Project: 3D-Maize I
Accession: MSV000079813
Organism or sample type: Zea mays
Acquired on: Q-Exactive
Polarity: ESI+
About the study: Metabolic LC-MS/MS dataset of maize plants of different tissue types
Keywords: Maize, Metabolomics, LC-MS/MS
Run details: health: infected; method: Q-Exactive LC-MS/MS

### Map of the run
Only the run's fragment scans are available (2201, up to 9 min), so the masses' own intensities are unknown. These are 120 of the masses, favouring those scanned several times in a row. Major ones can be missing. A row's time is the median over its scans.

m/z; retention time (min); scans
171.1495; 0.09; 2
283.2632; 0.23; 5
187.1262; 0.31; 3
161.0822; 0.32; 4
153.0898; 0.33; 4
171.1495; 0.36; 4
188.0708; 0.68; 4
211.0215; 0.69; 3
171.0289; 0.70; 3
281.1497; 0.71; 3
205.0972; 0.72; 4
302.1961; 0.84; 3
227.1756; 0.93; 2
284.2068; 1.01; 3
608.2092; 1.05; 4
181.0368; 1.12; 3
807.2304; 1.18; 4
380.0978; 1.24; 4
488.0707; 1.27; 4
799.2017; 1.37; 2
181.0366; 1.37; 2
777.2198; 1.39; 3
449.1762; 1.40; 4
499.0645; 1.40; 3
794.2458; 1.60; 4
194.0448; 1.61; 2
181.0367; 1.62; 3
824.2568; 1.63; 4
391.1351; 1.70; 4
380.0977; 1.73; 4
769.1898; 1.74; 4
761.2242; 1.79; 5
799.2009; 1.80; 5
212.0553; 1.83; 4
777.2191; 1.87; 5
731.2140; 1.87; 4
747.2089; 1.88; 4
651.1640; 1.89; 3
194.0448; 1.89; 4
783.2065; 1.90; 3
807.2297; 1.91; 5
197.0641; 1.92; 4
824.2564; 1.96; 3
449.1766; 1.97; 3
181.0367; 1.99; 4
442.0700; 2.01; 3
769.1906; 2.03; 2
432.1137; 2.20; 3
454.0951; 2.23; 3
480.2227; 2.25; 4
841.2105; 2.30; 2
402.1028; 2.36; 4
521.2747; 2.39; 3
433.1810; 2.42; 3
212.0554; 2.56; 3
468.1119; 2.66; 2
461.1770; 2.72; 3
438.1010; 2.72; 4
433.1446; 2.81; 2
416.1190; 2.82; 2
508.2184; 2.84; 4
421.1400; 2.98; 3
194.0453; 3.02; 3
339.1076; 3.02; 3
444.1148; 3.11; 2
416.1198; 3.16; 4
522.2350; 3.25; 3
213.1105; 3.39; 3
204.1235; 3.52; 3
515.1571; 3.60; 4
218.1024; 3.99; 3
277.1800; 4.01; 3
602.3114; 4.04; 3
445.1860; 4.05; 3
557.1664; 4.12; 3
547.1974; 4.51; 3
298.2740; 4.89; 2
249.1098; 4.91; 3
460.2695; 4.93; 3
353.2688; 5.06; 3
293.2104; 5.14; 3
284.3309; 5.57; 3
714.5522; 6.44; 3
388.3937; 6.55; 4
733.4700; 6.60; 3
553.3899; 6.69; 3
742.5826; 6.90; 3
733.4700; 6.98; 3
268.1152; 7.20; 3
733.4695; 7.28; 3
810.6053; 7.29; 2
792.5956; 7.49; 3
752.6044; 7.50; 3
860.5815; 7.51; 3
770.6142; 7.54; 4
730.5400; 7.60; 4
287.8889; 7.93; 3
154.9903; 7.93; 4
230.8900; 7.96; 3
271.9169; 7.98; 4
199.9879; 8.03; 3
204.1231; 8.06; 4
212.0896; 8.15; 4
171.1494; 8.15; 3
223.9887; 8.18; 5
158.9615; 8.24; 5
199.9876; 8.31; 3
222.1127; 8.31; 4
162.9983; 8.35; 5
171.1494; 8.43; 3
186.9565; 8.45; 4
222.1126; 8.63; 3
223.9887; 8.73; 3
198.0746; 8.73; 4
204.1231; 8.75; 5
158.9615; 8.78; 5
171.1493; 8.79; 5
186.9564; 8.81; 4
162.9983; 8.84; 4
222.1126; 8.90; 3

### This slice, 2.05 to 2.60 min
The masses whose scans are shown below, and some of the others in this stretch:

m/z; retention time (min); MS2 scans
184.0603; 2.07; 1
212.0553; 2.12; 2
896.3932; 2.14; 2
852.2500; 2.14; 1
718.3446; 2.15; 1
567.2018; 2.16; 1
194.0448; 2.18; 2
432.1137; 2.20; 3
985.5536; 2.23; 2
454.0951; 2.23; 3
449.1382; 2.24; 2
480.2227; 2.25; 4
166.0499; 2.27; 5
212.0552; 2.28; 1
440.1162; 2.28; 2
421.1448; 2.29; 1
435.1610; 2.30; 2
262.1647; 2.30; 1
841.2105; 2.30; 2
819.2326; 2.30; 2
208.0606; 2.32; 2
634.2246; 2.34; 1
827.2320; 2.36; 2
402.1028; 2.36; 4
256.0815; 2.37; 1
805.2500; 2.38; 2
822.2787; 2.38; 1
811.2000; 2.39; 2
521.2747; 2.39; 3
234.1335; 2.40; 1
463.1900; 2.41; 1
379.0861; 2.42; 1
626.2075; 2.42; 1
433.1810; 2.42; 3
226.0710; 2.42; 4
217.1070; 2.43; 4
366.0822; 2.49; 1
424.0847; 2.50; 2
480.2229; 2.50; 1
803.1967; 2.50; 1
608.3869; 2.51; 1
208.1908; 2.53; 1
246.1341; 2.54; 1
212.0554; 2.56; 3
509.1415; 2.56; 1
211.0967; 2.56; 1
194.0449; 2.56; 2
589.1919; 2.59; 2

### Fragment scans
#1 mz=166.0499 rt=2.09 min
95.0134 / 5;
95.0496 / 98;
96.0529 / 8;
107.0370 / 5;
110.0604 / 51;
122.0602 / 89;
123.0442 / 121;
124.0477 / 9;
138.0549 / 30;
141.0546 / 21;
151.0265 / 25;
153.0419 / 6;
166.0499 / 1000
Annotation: [M+H]+ of C8H7NO3. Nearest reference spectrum Coixol, COc1ccc2[nH]c(=O)oc2c1; the fit is partial, so an isomer is as likely. Belongs to Benzoxazoles.
Peak formulas, by exact mass: 166.0499 C8H8NO3+ (precursor) | 151.0265 C7H5NO3+• | 138.0549 C7H8NO2+ (CO lost) | 123.0442 C7H7O2+ (HNCO lost) | 122.0602 C7H8NO+ (CO2 lost) | 110.0604 C6H8NO+ (C2O2 lost) | 95.0496 C6H7O+ (C2HNO2 lost)

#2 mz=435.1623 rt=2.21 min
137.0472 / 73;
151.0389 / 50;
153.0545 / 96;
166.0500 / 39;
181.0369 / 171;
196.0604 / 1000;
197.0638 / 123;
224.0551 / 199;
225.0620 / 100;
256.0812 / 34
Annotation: C17H27N2O11+; most likely C17H23NO11 as [M+NH4]+. No structure assigned.
Candidates for C17H23NO11 [M+NH4]+, with the chance of each: 0.48 HDM2BOA-glucoside, COc1ccc2c(c1OC)OC(OC1OC(CO)C(O)C(O)C1O)C(=O)N2OC | 0.52 something else
Peak formulas, by exact mass: 225.0620 C7H13O8+ | 224.0551 C10H10NO5+ | 196.0604 C9H10NO4+ | 181.0369 C8H7NO4+• | 153.0545 C8H9O3+ | 151.0389 C8H7O3+

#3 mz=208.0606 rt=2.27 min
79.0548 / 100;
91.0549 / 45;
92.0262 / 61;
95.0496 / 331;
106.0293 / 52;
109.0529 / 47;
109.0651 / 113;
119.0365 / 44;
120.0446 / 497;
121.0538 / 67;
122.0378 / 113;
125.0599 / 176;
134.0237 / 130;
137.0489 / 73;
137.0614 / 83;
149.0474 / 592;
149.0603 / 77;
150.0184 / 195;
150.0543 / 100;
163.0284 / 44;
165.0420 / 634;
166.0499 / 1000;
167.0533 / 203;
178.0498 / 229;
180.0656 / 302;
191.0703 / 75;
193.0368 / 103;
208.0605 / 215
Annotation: Ion formula probably C10H10NO4+.
Peak formulas, by exact mass: 208.0605 C10H10NO4+ (precursor) | 193.0368 C9H7NO4+• | 180.0656 C9H10NO3+ (CO lost) | 178.0498 C9H8NO3+ (CH2O lost) | 166.0499 C8H8NO3+ (C2H2O lost) | 165.0420 C8H7NO3+• | 150.0184 C7H4NO3+ (C3H6O lost) | 149.0603 C9H9O2+ (CHNO2 lost) | 149.0474 C8H7NO2+• | 134.0237 C7H4NO2+ (C3H6O2 lost) | 125.0599 C7H9O2+ (C3HNO2 lost) | 120.0446 C7H6NO+ (C3H4O3 lost) | 109.0651 C7H9O+ (C3HNO3 lost) | 106.0293 C6H4NO+ | 95.0496 C6H7O+ | 91.0549 C7H7+ | 79.0548 C6H7+

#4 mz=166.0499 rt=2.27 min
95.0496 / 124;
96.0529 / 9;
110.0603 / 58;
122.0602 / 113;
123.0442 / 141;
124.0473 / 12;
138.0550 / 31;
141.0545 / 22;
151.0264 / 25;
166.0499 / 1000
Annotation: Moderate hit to Coixol, COc1ccc2[nH]c(=O)oc2c1; C8H7NO3 as [M+H]+. The formula is firmer than the structure. Class: Benzoxazoles.
Peak formulas, by exact mass: 166.0499 C8H8NO3+ (precursor) | 151.0264 C7H5NO3+• | 138.0550 C7H8NO2+ (CO lost) | 123.0442 C7H7O2+ (HNCO lost) | 122.0602 C7H8NO+ (CO2 lost) | 110.0603 C6H8NO+ (C2O2 lost) | 95.0496 C6H7O+ (C2HNO2 lost)

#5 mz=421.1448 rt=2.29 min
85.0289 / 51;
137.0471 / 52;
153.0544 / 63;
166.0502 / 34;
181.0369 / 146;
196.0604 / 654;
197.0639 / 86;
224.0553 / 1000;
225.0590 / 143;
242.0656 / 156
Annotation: [M+NH4]+ of C16H21NO11; probably COc1ccc2c(c1OC)OC(OC1OC(CO)C(O)C(O)C1O)C(=O)N2O or a near isomer. Likely class: Organooxygen compounds.
Peak formulas, by exact mass: 242.0656 C10H12NO6+ | 224.0553 C10H10NO5+ | 196.0604 C9H10NO4+ | 181.0369 C8H7NO4+• | 153.0544 C8H9O3+ | 85.0289 C4H5O2+

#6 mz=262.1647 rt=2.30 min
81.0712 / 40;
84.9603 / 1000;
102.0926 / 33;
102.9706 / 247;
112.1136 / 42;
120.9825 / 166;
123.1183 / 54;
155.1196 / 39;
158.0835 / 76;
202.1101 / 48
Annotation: Ion formula probably C12H24NO5+. The call may need more than this one scan. Much of the strong signal is not assigned to this ion.

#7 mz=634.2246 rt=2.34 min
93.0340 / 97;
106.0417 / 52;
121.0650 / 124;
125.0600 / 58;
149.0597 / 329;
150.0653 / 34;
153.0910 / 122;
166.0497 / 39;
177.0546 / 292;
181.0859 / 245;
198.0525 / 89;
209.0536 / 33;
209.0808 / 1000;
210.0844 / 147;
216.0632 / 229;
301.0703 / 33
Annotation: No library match. Tentative formulas, best first: C29H36N3O13+ 0.14. Small ions: 93.0340 C6H5O+.

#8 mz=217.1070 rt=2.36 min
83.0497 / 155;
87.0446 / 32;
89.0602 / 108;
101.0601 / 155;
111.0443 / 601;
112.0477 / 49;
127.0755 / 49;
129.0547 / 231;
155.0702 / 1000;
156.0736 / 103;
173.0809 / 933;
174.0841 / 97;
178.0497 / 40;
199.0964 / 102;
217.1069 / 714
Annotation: Ion formula C10H17O5+; adduct and structure open.
Peak formulas, by exact mass: 217.1069 C10H17O5+ (precursor) | 199.0964 C10H15O4+ (H2O lost) | 173.0809 C8H13O4+ (C2H4O lost) | 155.0702 C8H11O3+ (C2H6O2 lost) | 129.0547 C6H9O3+ (C4H8O2 lost) | 127.0755 C7H11O2+ (C3H6O3 lost) | 111.0443 C6H7O2+ | 101.0601 C5H9O2+ | 89.0602 C4H9O2+ | 83.0497 C5H7O+

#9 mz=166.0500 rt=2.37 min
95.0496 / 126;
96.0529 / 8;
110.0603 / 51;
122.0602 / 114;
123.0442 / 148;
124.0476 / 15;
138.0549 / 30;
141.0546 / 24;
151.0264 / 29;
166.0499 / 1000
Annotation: Level 3: C8H7NO3 | [M+H]+ | Coixol or isomer | COc1ccc2[nH]c(=O)oc2c1.
Peak formulas, by exact mass: 166.0499 C8H8NO3+ (precursor) | 151.0264 C7H5NO3+• | 138.0549 C7H8NO2+ (CO lost) | 123.0442 C7H7O2+ (HNCO lost) | 122.0602 C7H8NO+ (CO2 lost) | 110.0603 C6H8NO+ (C2O2 lost) | 95.0496 C6H7O+ (C2HNO2 lost)

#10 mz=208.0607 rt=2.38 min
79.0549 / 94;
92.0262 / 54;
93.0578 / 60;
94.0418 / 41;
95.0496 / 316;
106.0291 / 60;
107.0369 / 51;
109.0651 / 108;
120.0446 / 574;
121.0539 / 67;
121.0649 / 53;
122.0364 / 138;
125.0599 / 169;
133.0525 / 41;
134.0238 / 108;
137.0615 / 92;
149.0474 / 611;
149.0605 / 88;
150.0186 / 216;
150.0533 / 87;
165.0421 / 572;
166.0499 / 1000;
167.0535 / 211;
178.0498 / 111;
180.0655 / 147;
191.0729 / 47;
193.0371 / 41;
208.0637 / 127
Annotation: Ion formula probably C10H10NO4+.
Peak formulas, by exact mass: 180.0655 C9H10NO3+ (CO lost) | 178.0498 C9H8NO3+ (CH2O lost) | 166.0499 C8H8NO3+ (C2H2O lost) | 165.0421 C8H7NO3+• | 150.0186 C7H4NO3+ (C3H6O lost) | 149.0605 C9H9O2+ (CHNO2 lost) | 149.0474 C8H7NO2+• | 134.0238 C7H4NO2+ (C3H6O2 lost) | 125.0599 C7H9O2+ (C3HNO2 lost) | 122.0364 C7H6O2+• | 121.0649 C8H9O+ (C2HNO3 lost) | 120.0446 C7H6NO+ (C3H4O3 lost) | 109.0651 C7H9O+ (C3HNO3 lost) | 106.0291 C6H4NO+ | 95.0496 C6H7O+ | 79.0549 C6H7+

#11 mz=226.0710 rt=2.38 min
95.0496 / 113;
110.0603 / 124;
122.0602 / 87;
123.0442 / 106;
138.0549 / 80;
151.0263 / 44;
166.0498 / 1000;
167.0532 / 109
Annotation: Ion formula C10H12NO5+; adduct and structure open.
Peak formulas, by exact mass: 166.0498 C8H8NO3+ (C2H4O2 lost) | 138.0549 C7H8NO2+ (C3H4O3 lost) | 123.0442 C7H7O2+ | 122.0602 C7H8NO+ | 110.0603 C6H8NO+ | 95.0496 C6H7O+

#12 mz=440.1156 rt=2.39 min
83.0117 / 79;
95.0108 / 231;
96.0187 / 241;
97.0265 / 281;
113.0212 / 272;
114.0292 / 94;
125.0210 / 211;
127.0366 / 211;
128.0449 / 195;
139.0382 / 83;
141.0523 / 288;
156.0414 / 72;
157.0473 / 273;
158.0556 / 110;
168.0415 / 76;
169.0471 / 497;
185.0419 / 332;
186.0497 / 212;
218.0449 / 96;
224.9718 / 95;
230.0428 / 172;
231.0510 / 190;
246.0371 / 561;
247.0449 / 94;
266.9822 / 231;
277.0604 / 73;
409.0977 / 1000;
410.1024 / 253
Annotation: Elutes with scan 2, and the two masses fit one molecule, C17H23NO11, as [M+NH4]+ there and [M+Na]+ here. The ion is then C17H23NNaO11+.
Candidates for C17H23NO11 [M+Na]+, with the chance of each: 0.44 HDM2BOA-glucoside, COc1ccc2c(c1OC)OC(OC1OC(CO)C(O)C(O)C1O)C(=O)N2OC | 0.56 something else
Peak formulas, by exact mass: 409.0977 C16H20NNaO10+• | 247.0449 C9H11O8+ | 246.0371 C10H9NNaO5+ | 231.0510 C9H11O7+ | 230.0428 C10H9NNaO4+ | 218.0449 C11H8NO4+ | 185.0419 C6H10NaO5+ | 169.0471 C6H10NaO4+ | 168.0415 C9H7NNaO+ | 157.0473 C5H10NaO4+ | 141.0523 C5H10NaO3+ | 127.0366 C4H8NaO3+ | 125.0210 C4H6NaO3+ | 113.0212 C3H6NaO3+ | 97.0265 C3H6NaO2+ | 95.0108 C3H4NaO2+

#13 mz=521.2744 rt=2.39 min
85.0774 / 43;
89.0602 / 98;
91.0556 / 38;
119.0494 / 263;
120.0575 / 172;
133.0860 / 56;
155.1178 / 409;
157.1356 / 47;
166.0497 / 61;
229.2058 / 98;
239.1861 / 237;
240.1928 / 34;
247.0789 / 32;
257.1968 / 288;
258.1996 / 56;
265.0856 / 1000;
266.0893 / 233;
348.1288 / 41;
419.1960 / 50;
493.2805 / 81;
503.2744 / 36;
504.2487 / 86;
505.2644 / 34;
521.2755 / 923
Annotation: Ion formula probably C29H37N4O5+.
Peak formulas, by exact mass: 521.2755 C29H37N4O5+ (precursor) | 504.2487 C29H34N3O5+ (NH3 lost) | 493.2805 C28H37N4O4+ (CO lost) | 419.1960 C25H27N2O4+ | 257.1968 C12H25N4O2+ | 239.1861 C12H23N4O+ | 166.0497 C8H8NO3+ | 155.1178 C8H15N2O+ | 120.0575 C8H8O+• | 119.0494 C8H7O+

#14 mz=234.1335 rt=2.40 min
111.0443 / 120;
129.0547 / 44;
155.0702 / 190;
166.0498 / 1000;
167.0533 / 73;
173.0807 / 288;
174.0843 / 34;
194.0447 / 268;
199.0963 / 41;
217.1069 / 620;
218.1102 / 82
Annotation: Ion formula C10H20NO5+; adduct and structure open. Much of the strong signal is not assigned to this ion.

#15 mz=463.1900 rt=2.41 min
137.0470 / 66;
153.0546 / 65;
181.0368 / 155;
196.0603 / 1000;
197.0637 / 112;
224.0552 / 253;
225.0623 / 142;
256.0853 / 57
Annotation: C19H31N2O11+; most likely C19H27NO11 as [M+NH4]+. No structure assigned.
Peak formulas, by exact mass: 225.0623 C7H13O8+ | 224.0552 C10H10NO5+ | 196.0603 C9H10NO4+ | 181.0368 C8H7NO4+• | 153.0546 C8H9O3+

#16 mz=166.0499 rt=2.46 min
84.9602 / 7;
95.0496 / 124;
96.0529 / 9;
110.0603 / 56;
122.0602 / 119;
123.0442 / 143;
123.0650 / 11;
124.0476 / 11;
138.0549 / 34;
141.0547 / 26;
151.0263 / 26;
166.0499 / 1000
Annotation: Tentative: Coixol (C8H7NO3, [M+H]+), COc1ccc2[nH]c(=O)oc2c1, or a close isomer. Belongs to Organoheterocyclic compounds > Benzoxazoles.
Peak formulas, by exact mass: 166.0499 C8H8NO3+ (precursor) | 151.0263 C7H5NO3+• | 138.0549 C7H8NO2+ (CO lost) | 123.0442 C7H7O2+ (HNCO lost) | 122.0602 C7H8NO+ (CO2 lost) | 110.0603 C6H8NO+ (C2O2 lost) | 95.0496 C6H7O+ (C2HNO2 lost)

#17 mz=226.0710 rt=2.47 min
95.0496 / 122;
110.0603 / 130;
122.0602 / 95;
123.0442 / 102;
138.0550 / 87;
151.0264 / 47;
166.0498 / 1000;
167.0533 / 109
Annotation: Ion formula C10H12NO5+; adduct and structure open.
Peak formulas, by exact mass: 166.0498 C8H8NO3+ (C2H4O2 lost) | 138.0550 C7H8NO2+ (C3H4O3 lost) | 123.0442 C7H7O2+ | 122.0602 C7H8NO+ | 110.0603 C6H8NO+ | 95.0496 C6H7O+

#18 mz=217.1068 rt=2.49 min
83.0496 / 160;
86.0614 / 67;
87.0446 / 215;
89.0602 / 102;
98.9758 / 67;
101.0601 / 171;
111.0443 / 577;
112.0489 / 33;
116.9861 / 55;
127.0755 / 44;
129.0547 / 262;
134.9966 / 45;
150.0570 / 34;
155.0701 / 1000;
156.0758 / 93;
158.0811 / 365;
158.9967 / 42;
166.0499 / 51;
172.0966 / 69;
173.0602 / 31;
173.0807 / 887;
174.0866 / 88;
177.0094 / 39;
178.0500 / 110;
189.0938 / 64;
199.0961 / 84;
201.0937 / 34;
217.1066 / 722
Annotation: [M+H]+ of C10H16O5; a weak lead is Lactone G (AA-DEG), O=C1CCCCC(=O)OCCOCCO1 or something close to it.
Candidates for C10H16O5 [M+H]+, with the chance of each: 0.30 Lactone G (AA-DEG), O=C1CCCCC(=O)OCCOCCO1 | 0.70 something else
Peak formulas, by exact mass: 217.1066 C10H17O5+ (precursor) | 199.0961 C10H15O4+ (H2O lost) | 173.0807 C8H13O4+ (C2H4O lost) | 155.0701 C8H11O3+ (C2H6O2 lost) | 129.0547 C6H9O3+ (C4H8O2 lost) | 127.0755 C7H11O2+ (C3H6O3 lost) | 111.0443 C6H7O2+ | 101.0601 C5H9O2+ | 89.0602 C4H9O2+ | 87.0446 C4H7O2+ | 83.0496 C5H7O+

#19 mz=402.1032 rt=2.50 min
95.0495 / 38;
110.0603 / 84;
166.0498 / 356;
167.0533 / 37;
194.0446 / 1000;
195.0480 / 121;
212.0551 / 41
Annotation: C16H20NO11+; most likely C16H19NO11 as [M+H]+. No structure assigned.
Peak formulas, by exact mass: 212.0551 C9H10NO5+ | 194.0446 C9H8NO4+ | 166.0498 C8H8NO3+ | 110.0603 C6H8NO+

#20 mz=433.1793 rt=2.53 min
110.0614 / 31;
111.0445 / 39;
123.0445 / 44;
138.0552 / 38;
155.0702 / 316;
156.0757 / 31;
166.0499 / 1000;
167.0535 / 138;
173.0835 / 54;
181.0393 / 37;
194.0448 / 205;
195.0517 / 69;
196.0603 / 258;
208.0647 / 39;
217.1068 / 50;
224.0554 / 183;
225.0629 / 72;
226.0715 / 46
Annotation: C18H29N2O10+; most likely C18H25NO10 as [M+NH4]+. No structure assigned.
Peak formulas, by exact mass: 226.0715 C10H12NO5+ | 224.0554 C10H10NO5+ | 217.1068 C10H17O5+ | 196.0603 C9H10NO4+ | 194.0448 C9H8NO4+ | 166.0499 C8H8NO3+ | 155.0702 C8H11O3+ | 123.0445 C7H7O2+

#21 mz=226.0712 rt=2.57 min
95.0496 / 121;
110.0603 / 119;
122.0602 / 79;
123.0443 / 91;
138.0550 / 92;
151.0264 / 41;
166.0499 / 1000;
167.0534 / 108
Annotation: Level 3: C10H11NO5 | [M+H]+ | HDMBOA or isomer | COc1ccc2c(c1)OC(O)C(=O)N2OC. Belongs to Organoheterocyclic compounds > Benzoxazines.
Peak formulas, by exact mass: 166.0499 C8H8NO3+ (C2H4O2 lost) | 138.0550 C7H8NO2+ (C3H4O3 lost) | 122.0602 C7H8NO+ | 110.0603 C6H8NO+

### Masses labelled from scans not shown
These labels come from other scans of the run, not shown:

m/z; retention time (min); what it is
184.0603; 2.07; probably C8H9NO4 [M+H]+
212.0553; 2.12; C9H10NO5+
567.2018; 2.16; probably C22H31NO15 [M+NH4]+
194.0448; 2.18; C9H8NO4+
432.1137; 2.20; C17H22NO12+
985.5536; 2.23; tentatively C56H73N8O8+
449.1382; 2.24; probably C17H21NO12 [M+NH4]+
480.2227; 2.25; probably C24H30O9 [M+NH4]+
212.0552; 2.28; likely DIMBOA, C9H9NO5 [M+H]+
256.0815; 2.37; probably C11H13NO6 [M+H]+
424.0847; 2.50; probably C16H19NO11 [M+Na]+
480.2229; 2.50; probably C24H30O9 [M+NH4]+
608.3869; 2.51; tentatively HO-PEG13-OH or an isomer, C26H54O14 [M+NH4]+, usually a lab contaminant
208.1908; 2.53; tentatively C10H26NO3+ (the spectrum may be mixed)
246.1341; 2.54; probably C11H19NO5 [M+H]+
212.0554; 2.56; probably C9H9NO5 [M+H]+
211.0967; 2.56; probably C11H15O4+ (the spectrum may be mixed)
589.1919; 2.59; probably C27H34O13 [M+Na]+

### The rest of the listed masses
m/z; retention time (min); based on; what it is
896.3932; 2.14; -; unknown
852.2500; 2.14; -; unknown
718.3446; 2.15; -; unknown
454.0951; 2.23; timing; probably [M+Na]+ of the molecule that gives 449.1382 (C17H21NO12)
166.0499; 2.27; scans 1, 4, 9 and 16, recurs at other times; tentatively Coixol or an isomer, C8H7NO3 [M+H]+ (perhaps background, or a peak's tail)
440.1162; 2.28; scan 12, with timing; probably [M+Na]+ of the molecule that gives 435.1610 (C17H23NO11)
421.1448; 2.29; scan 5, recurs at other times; likely COc1ccc2c(c1OC)OC(OC1OC(CO)C(O)C(O)C1O)C(=O)N2O or an isomer, C16H21NO11 [M+NH4]+ (perhaps background, or a peak's tail)
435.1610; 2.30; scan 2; probably C17H23NO11 [M+NH4]+
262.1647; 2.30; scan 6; tentatively C12H24NO5+ (the spectrum may be mixed)
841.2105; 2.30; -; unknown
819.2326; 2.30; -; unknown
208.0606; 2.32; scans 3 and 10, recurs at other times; tentatively C10H10NO4+ (perhaps background, or a peak's tail)
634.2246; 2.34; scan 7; unknown
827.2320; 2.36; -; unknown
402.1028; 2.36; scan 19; probably C16H19NO11 [M+H]+
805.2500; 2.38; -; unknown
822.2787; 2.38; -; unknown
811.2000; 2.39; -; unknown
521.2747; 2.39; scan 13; tentatively C29H37N4O5+
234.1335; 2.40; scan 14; probably C10H20NO5+ (the spectrum may be mixed)
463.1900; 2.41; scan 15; probably C19H27NO11 [M+NH4]+
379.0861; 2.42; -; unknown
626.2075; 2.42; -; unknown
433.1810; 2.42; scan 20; probably C18H25NO10 [M+NH4]+
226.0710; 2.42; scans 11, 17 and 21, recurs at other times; tentatively HDMBOA or an isomer, C10H11NO5 [M+H]+ (perhaps background, or a peak's tail)
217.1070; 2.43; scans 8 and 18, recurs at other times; tentatively Lactone G (AA-DEG) or an isomer, C10H16O5 [M+H]+, usually a lab contaminant (perhaps background, or a peak's tail)
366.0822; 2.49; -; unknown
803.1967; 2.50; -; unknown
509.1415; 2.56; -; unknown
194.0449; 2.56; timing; probably [M+H-H2O]+ of the molecule that gives 212.0554 (C9H9NO5)

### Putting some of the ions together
- At 2.24 min, 2 masses probably come from one molecule, C17H21NO12: 449.1382 [M+NH4]+ and 454.0951 [M+Na]+.
- At 2.30 min, 2 masses probably come from one molecule, C17H23NO11: 435.1610 [M+NH4]+ and 440.1162 [M+Na]+.
- At 2.56 min, 2 masses probably come from one molecule, C9H9NO5: 212.0554 [M+H]+ and 194.0449 [M+H-H2O]+.